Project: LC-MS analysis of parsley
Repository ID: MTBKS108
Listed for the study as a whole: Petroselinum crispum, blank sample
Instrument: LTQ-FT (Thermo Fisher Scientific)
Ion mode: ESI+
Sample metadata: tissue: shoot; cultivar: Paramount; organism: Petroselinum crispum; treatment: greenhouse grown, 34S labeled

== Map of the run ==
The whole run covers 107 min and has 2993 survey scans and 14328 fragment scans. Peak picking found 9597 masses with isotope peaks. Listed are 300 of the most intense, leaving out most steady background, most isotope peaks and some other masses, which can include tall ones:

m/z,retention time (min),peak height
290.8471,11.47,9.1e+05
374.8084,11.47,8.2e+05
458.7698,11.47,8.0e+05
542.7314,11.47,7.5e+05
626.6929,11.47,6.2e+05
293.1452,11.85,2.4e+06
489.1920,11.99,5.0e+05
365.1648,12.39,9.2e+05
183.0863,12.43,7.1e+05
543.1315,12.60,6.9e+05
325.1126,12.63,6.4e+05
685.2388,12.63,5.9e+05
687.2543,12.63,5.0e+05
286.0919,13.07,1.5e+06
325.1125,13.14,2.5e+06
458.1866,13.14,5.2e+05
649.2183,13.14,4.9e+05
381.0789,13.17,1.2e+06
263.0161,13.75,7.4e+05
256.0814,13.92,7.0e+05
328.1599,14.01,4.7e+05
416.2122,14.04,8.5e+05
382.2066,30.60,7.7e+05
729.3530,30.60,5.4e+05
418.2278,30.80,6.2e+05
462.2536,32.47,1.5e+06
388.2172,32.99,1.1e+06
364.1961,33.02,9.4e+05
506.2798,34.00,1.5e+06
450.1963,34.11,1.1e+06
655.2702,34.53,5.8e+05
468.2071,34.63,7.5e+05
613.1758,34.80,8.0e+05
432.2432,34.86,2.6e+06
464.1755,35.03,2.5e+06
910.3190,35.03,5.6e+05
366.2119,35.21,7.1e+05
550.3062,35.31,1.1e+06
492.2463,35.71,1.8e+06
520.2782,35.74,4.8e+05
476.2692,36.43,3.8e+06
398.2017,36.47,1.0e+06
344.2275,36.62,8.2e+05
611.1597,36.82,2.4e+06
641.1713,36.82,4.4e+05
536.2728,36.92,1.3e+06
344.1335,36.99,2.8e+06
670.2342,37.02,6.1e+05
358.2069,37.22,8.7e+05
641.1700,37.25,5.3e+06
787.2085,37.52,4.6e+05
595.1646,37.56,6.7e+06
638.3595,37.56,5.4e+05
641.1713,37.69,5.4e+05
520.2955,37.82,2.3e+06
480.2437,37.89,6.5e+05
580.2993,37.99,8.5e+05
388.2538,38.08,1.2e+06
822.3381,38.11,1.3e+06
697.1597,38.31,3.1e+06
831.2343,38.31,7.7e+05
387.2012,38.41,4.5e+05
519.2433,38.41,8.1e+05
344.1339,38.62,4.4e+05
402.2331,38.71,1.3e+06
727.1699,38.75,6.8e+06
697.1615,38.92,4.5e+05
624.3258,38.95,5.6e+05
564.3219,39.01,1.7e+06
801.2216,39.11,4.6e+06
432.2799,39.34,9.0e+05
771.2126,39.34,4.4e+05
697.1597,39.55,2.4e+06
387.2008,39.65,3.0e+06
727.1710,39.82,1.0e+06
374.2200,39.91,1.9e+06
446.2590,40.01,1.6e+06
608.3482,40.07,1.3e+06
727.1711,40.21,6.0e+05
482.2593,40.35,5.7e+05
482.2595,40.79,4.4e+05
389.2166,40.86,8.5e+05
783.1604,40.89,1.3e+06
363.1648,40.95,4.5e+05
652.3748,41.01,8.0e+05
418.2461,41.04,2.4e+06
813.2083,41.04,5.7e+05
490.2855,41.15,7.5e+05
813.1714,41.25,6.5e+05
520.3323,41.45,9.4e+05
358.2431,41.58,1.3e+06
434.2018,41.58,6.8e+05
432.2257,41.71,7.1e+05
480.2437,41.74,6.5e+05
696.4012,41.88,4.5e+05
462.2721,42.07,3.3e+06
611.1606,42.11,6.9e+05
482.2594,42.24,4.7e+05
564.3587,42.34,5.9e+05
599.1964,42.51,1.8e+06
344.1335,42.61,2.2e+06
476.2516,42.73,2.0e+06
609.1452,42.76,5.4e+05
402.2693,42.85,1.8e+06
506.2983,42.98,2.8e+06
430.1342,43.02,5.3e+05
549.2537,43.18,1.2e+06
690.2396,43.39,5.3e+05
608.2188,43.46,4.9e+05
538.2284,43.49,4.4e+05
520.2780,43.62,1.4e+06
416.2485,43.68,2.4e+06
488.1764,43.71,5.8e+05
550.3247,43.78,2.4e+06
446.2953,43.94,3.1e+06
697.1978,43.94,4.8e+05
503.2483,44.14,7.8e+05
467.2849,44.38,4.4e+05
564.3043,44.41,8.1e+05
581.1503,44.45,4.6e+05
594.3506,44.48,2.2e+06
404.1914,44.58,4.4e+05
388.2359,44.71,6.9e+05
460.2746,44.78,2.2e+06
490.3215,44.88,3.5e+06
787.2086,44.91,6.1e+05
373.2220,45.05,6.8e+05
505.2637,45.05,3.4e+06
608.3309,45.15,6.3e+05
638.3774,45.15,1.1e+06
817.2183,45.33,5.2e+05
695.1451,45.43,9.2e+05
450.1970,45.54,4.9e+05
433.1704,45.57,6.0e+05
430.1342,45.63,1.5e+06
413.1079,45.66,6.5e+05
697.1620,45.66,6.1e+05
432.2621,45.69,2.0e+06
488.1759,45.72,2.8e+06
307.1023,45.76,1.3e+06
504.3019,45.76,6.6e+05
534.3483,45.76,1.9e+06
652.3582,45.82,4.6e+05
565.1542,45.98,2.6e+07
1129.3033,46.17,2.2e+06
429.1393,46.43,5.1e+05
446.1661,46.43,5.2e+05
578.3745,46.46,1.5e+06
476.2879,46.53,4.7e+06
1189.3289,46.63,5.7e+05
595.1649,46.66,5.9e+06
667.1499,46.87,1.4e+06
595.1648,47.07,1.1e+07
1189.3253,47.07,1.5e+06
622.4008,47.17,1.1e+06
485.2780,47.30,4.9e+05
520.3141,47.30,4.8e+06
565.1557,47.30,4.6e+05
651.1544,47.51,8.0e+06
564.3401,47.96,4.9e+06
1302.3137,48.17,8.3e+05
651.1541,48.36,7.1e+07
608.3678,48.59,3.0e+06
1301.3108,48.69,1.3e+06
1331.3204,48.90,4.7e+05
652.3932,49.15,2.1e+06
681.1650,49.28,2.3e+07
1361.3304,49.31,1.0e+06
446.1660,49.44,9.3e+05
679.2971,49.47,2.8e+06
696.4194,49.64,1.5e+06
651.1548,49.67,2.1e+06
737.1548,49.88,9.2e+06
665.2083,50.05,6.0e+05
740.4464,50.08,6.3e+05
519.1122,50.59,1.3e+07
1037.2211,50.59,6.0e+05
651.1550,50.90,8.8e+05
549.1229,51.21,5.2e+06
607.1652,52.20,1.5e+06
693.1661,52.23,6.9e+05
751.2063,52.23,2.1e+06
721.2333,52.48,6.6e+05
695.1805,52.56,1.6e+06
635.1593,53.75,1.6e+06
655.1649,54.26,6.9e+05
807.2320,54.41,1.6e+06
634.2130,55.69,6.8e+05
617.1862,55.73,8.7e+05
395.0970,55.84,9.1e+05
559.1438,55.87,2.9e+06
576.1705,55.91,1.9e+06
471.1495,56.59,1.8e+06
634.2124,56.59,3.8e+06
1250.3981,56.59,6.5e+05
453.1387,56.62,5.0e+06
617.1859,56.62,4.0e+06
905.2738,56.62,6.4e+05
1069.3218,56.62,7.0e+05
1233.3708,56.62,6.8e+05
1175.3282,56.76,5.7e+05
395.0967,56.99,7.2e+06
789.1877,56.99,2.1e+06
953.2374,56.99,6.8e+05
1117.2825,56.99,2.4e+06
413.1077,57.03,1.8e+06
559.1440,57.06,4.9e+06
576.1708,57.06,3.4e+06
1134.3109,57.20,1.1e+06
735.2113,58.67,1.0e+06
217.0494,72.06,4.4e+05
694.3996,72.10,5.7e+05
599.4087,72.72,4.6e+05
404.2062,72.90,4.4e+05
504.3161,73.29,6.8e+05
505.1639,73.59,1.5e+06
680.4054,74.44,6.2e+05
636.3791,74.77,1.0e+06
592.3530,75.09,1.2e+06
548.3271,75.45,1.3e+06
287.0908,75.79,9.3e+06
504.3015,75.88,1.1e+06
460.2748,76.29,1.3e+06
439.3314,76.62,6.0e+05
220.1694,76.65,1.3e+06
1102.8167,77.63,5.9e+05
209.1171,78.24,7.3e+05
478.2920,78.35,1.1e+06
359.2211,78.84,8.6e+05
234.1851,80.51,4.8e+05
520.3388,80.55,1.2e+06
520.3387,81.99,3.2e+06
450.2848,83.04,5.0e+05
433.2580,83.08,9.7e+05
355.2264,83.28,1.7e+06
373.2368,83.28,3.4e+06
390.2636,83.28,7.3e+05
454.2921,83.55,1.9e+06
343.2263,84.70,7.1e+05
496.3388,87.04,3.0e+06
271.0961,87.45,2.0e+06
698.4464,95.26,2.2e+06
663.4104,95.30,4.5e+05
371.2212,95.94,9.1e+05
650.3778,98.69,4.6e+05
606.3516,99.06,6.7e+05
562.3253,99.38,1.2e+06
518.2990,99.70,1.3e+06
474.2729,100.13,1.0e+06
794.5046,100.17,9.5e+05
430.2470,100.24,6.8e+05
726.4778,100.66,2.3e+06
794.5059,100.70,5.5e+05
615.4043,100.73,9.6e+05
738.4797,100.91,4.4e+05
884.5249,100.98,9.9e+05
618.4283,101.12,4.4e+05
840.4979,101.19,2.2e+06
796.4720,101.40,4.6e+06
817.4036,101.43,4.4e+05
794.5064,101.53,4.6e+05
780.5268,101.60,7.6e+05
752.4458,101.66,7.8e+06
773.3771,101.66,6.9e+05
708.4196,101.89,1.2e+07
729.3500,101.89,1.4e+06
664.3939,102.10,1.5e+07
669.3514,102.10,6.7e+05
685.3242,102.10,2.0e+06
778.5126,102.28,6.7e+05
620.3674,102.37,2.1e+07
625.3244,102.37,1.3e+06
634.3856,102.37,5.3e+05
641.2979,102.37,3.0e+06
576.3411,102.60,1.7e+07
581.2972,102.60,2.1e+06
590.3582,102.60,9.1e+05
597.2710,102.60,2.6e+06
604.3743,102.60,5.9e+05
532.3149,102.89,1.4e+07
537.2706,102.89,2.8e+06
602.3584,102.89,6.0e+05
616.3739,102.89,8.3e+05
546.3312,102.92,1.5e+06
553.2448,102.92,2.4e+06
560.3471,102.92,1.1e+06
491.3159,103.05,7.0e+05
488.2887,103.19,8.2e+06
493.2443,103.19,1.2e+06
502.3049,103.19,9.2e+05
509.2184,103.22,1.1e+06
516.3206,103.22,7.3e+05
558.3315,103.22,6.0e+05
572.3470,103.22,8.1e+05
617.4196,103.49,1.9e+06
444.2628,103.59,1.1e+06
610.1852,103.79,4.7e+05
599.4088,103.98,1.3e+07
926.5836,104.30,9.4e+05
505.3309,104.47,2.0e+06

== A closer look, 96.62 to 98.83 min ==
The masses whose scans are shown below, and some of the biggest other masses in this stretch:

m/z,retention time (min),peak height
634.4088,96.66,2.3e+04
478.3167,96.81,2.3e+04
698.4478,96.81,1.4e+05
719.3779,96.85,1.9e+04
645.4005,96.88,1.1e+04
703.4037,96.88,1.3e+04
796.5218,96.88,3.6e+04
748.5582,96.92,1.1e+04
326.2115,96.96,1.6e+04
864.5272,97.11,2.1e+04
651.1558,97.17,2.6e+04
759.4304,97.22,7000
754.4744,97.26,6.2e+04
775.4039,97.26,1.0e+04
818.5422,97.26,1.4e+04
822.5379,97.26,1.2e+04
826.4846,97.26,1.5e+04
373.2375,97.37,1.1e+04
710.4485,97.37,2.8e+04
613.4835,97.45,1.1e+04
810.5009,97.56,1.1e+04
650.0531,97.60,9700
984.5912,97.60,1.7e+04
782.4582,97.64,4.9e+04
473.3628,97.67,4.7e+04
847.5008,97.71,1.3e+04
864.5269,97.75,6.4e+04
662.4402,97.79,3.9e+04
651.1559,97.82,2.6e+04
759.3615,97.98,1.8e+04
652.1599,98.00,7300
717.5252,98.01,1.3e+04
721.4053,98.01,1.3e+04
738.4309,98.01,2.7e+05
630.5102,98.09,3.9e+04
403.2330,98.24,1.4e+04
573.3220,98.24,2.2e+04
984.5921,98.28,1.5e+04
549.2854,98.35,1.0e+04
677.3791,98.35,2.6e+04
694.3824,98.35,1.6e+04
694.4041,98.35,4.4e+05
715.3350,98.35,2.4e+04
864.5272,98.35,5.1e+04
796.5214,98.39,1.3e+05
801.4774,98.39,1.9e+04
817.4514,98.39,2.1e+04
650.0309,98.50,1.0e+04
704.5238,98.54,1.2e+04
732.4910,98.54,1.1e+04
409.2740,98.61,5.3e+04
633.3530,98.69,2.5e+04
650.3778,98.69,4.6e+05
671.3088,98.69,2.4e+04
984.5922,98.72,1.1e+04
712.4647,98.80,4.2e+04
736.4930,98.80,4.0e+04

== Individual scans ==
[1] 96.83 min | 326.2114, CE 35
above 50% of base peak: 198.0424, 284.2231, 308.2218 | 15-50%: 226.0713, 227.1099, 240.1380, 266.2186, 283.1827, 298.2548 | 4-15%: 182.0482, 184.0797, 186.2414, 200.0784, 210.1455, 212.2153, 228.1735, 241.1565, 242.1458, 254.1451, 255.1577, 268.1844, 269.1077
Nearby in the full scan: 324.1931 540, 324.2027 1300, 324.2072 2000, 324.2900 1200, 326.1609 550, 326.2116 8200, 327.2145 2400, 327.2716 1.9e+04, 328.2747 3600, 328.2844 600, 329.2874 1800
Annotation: Ion formula probably C21H28NO2+. A better scan would help confirm this. Much of the strong signal is not assigned to this ion.

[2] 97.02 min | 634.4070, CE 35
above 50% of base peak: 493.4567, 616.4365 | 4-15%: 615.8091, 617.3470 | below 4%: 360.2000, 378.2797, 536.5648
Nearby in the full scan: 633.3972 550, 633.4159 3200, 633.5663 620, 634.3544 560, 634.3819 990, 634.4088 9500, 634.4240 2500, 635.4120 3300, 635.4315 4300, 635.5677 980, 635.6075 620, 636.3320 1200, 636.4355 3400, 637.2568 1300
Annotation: Ion formula probably C32H61NO9P+. A better scan would help confirm this. Much of the strong signal is not assigned to this ion.

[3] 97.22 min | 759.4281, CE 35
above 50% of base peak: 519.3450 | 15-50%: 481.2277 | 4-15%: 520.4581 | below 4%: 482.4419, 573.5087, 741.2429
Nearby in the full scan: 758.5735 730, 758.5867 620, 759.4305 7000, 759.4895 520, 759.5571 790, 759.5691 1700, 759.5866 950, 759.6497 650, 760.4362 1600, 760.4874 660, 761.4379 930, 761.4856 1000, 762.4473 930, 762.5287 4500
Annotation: Ion formula probably C40H64NaO12+.
Structure candidates for C40H64O12 [M+Na]+, most likely first: 0.07 Nonactin, CC1CC2CCC(O2)C(C)C(=O)OC(C)CC2CCC(O2)C(C)C(=O)OC(C)CC2CCC(O2)C(C)C(=O)OC(C)CC2CCC(O2)C(C)C(=O)O1; 0.05 DDHR, CC1=CC=CC=CC=CC=CCC2CC(O)CC(O)(CC(O)CC(O)CC(O)CC(O)CC(O)CC(O)CC(O)C=CC(C)C(C(C)C)OC1=O)O2; 0.88 not listed
Assigned peaks: 519.3450 = C32H48NaO4+

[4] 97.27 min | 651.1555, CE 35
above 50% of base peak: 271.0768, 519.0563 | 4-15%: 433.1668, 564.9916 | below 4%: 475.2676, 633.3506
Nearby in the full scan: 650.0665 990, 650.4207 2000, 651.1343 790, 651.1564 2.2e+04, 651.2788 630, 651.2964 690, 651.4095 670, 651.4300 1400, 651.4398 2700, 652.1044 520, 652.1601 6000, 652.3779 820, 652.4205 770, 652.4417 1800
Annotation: Composition C29H31O17+; not identified further. A better scan would help confirm this.

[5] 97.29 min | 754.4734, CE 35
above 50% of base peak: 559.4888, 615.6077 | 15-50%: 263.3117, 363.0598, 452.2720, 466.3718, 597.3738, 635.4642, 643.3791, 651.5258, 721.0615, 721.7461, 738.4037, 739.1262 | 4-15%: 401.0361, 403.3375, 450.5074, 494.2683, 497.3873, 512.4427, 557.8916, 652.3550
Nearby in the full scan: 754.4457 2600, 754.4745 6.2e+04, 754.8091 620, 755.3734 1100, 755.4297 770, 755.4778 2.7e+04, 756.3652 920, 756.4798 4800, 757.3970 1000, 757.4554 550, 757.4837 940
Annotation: Comes out with scan 3, and together they fit one molecule, C40H64O12, as [M+Na]+ there and [M+NH4]+ here. The ion is then C40H68NO12+.

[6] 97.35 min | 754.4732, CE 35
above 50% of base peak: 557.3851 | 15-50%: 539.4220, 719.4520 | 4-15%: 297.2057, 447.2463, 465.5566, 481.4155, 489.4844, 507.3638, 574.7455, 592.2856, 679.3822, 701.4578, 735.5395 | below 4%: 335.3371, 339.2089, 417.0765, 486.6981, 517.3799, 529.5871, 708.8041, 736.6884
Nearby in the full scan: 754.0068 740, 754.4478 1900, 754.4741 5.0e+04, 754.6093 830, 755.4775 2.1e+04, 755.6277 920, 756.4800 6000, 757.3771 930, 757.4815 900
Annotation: Comes out with scan 3, and together they fit one molecule, C40H64O12, as [M+Na]+ there and [M+NH4]+ here. So this ion is probably C40H68NO12+.
Assigned peaks: 297.2057 = C17H29O4+; 557.3851 = C34H53O6+

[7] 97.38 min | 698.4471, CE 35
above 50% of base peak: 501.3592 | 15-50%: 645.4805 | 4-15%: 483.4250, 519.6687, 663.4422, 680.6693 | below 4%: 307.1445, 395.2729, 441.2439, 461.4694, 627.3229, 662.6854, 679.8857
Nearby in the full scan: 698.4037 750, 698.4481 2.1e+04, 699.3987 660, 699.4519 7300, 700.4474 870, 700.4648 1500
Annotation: Ion formula probably C37H64NO11+.
Assigned peaks: 501.3592 = C31H49O5+

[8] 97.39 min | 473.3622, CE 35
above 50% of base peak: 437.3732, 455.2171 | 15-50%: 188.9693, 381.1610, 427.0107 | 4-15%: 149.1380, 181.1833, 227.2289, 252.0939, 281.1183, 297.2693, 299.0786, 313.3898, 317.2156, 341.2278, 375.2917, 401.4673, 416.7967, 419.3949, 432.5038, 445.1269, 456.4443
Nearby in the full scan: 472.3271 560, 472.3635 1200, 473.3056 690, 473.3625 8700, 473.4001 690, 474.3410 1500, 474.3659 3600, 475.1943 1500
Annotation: Ion formula probably C30H49O4+. Much of the strong signal is not assigned to this ion.

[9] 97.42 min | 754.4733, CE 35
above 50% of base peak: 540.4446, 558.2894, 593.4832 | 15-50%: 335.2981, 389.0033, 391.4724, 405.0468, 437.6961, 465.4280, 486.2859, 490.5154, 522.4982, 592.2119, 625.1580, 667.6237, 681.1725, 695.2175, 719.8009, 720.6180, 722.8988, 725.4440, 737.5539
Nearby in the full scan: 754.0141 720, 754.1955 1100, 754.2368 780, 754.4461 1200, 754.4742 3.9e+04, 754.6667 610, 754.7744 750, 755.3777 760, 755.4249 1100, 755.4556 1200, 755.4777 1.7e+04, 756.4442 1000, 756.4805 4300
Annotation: This mass peaks at the same time as that of scan 3, and together they fit one molecule, C40H64O12, as [M+Na]+ there and [M+NH4]+ here. So this ion is probably C40H68NO12+.

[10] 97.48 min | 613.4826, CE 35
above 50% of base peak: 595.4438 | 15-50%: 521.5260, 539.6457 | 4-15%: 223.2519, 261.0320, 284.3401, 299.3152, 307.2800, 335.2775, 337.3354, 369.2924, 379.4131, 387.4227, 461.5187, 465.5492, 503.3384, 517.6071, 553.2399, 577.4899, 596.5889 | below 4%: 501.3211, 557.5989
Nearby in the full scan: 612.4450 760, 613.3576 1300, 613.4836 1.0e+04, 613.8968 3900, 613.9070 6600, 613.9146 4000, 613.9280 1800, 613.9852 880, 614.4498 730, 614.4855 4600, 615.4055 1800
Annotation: Ion formula probably C39H65O5+. This ion alone may not settle the call. Much of the strong signal is not assigned to this ion. The spectrum may be mixed.

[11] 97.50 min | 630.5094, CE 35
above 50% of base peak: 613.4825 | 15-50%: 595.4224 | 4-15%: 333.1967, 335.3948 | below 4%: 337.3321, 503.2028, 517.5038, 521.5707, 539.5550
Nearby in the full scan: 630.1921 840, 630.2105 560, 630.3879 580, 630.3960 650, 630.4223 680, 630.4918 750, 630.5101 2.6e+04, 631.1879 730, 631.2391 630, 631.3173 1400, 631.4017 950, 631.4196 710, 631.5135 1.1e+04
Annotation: Ion formula probably C39H68NO5+.
Structure candidates for C39H64O5 [M+NH4]+, most likely first: 0.11 CCCCCCCCCCCCCCCCCC(=O)OCC(=O)C1(O)CCC2C3CCC4=CC(=O)CCC4(C)C3CCC21C; 0.89 not listed
Assigned peaks: 613.4825 = C39H65O5+

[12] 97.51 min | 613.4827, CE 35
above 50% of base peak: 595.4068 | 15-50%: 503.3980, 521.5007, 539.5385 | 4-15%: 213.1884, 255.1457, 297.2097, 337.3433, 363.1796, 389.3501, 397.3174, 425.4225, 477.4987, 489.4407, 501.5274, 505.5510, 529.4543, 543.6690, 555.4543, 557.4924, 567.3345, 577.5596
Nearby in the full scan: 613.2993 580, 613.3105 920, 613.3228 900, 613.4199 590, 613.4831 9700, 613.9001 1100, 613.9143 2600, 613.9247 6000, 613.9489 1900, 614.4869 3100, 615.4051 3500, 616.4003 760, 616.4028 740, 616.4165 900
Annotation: Ion formula probably C39H65O5+. This ion alone may not settle the call. Much of the strong signal is not assigned to this ion. The spectrum may be mixed.

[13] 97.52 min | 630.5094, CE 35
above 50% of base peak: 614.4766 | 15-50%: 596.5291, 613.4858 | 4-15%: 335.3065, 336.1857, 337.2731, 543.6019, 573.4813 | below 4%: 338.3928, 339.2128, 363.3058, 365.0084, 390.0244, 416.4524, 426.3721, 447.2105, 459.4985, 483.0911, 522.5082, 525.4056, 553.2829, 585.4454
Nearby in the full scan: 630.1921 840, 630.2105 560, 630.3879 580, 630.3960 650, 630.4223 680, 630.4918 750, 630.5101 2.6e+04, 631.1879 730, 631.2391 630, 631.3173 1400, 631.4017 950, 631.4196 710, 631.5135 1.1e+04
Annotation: Ion formula probably C39H68NO5+.
Assigned peaks: 337.2731 = C21H37O3+; 614.4766 = C38H64NO5+

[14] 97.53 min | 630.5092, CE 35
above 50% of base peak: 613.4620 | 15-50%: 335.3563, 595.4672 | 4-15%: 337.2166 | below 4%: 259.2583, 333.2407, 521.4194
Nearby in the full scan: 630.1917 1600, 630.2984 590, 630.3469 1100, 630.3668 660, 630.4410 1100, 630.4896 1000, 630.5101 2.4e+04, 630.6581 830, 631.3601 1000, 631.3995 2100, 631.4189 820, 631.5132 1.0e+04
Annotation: Ion formula probably C39H68NO5+. A better scan would help confirm this. Much of the strong signal is not assigned to this ion.

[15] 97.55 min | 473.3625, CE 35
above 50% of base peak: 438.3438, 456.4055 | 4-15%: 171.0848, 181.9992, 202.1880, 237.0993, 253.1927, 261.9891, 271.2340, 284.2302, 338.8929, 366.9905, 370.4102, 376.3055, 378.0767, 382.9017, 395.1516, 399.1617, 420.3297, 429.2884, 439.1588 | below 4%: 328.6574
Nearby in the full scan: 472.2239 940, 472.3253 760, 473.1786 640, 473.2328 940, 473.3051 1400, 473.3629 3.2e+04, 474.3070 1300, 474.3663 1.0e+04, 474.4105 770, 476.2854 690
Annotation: Ion formula probably C30H49O4+. Much of the strong signal is not assigned to this ion.

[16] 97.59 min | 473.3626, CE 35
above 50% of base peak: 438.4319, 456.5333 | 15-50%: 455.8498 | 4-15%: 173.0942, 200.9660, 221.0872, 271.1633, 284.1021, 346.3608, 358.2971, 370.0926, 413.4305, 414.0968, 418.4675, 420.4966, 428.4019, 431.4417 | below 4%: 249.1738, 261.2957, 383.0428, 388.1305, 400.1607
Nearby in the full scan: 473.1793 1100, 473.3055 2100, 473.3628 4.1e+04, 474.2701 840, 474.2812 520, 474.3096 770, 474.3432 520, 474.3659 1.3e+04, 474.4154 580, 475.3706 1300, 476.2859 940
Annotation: Ion formula probably C30H49O4+. A better scan would help confirm this. Much of the strong signal is not assigned to this ion.

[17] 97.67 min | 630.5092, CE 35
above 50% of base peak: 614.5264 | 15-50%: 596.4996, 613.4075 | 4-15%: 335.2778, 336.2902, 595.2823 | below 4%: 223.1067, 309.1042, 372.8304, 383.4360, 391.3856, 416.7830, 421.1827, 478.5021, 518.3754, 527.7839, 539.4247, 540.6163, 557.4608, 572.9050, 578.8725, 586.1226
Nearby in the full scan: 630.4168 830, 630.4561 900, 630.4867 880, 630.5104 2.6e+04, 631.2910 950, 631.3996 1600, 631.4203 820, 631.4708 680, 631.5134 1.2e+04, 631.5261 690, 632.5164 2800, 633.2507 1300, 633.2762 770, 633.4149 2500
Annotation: Ion formula probably C39H68NO5+. A better scan would help confirm this. Much of the strong signal is not assigned to this ion.

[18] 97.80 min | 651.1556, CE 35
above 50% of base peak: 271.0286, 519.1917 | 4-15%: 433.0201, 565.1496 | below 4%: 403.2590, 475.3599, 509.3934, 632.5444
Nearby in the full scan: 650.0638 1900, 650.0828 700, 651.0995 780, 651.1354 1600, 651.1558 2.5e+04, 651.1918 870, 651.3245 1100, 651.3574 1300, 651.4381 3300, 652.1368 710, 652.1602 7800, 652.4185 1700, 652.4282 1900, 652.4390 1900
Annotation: Composition C29H31O17+; not identified further. A better scan would help confirm this.
Assigned peaks: 271.0286 = C7H11O11+

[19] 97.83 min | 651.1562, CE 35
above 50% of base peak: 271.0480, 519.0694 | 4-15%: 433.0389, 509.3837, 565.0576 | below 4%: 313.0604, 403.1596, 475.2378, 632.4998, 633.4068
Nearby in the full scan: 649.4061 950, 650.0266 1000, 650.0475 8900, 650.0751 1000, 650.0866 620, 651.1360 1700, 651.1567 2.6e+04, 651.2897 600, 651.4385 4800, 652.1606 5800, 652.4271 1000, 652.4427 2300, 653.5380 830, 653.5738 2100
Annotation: Composition C29H31O17+; not identified further. A better scan would help confirm this. Much of the strong signal is not assigned to this ion.

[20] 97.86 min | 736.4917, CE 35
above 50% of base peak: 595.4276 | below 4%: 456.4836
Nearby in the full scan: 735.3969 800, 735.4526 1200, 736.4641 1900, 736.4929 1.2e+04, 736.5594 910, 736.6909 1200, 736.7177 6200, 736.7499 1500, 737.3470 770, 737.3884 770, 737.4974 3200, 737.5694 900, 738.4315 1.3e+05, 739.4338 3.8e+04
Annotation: Ranked ion formulas (unconfirmed): C41H71NO8P+, score 0.52. Top candidate: [M+H]+ of C41H70NO8P. The spectrum may be mixed.

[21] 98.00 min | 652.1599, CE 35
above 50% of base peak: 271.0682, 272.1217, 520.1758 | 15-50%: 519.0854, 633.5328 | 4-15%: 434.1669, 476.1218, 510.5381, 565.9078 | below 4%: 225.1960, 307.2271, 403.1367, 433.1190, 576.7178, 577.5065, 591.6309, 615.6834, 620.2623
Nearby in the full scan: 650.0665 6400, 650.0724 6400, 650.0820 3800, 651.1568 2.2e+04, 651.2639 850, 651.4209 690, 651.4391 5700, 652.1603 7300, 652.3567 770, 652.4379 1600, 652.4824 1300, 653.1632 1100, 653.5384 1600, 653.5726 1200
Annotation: Ion formula probably C29H31O17+. What was isolated is the M+1 isotope of that ion. The spectrum may be mixed.

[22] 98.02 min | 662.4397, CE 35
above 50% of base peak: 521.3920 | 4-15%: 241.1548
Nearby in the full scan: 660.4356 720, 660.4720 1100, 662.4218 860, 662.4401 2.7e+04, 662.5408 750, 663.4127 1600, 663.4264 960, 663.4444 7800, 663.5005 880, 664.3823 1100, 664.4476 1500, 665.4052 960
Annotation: Ion formula probably C34H65NO9P+.

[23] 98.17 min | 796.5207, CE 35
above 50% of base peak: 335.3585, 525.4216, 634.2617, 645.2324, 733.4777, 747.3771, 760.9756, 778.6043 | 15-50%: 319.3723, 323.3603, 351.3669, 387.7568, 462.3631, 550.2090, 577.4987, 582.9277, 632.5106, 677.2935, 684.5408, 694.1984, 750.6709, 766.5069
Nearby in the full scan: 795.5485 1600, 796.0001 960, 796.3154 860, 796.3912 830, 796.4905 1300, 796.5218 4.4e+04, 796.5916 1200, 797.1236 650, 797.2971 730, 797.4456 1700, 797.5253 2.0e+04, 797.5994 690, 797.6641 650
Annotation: No annotation.

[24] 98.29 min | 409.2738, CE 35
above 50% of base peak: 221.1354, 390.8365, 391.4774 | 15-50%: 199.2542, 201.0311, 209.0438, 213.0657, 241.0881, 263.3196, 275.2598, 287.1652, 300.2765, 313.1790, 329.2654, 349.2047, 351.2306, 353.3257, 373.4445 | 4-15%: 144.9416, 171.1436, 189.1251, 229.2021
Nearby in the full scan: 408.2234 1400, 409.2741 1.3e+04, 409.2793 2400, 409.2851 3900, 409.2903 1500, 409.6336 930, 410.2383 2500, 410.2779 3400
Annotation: Ion formula probably C27H37O3+. Much of the strong signal is not assigned to this ion.

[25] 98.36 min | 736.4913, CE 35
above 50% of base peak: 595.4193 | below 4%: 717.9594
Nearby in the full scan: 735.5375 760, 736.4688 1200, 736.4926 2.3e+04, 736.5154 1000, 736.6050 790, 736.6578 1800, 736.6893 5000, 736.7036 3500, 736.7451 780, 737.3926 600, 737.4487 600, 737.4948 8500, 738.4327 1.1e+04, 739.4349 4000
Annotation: Ion formula probably C41H71NO8P+.

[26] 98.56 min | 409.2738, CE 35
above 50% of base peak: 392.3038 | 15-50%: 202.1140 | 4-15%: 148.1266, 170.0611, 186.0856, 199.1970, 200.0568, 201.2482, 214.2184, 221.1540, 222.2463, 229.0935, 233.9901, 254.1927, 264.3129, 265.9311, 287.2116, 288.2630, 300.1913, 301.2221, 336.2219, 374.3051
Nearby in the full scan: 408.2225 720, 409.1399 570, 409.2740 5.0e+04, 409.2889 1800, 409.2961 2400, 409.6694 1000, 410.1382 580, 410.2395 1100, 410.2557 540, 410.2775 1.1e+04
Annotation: Ion formula probably C27H37O3+. A better scan would help confirm this. Much of the strong signal is not assigned to this ion.

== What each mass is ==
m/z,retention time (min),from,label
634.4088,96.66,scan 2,tentatively C32H61NO9P+ (the spectrum may be mixed)
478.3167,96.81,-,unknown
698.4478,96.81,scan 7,tentatively C37H64NO11+
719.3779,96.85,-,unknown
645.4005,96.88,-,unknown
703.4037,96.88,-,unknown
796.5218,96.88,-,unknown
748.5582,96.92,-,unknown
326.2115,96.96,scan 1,tentatively C21H28NO2+ (the spectrum may be mixed)
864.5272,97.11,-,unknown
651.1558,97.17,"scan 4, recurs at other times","probably C29H31O17+ (perhaps background, or a peak's tail)"
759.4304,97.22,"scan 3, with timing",probably [M+Na]+ of the molecule that gives 754.4744 (tentatively C40H64O12)
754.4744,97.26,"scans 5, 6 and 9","tentatively C40H68NO12+ (the spectrum may be mixed), which with 759.4304 and 775.4039 fits [M+NH4]+ of C40H64O12"
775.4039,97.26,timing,probably [M+K]+ of the molecule that gives 754.4744 (tentatively C40H64O12)
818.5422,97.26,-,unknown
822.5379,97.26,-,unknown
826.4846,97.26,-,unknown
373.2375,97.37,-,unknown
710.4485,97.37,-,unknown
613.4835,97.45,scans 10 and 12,tentatively C39H65O5+ (the spectrum may be mixed)
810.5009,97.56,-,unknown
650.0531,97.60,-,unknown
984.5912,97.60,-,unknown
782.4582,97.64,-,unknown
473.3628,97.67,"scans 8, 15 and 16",tentatively C30H49O4+ (the spectrum may be mixed)
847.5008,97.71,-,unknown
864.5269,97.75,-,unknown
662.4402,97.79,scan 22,tentatively C34H65NO9P+
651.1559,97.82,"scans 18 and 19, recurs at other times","probably C29H31O17+ (perhaps background, or a peak's tail)"
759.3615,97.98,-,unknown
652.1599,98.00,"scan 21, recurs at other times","perhaps an isotope peak of C29H31O17+ (perhaps background, or a peak's tail)"
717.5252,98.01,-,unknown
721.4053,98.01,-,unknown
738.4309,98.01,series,"likely a PEG-type polymer or detergent, in a series with steps of C2H4O"
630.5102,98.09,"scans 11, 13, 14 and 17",tentatively C39H68NO5+
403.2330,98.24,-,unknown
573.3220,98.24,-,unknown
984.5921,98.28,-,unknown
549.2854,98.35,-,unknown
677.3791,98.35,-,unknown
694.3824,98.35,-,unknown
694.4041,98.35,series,"likely a PEG-type polymer or detergent, in a series with steps of C2H4O"
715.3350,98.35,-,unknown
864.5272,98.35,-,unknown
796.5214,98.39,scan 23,unknown
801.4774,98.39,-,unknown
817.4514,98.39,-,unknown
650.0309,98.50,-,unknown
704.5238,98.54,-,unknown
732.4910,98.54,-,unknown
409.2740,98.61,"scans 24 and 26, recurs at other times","tentatively C27H37O3+ (the spectrum may be mixed) (perhaps background, or a peak's tail)"
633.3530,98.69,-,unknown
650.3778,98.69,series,"likely a PEG-type polymer or detergent, in a series with steps of C2H4O"
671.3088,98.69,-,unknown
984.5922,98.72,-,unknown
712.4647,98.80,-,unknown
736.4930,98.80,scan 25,tentatively C41H71NO8P+

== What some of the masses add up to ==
- At 97.26 min, 3 masses probably come from one molecule, C40H64O12: 754.4744 [M+NH4]+, 759.4304 [M+Na]+ and 775.4039 [M+K]+.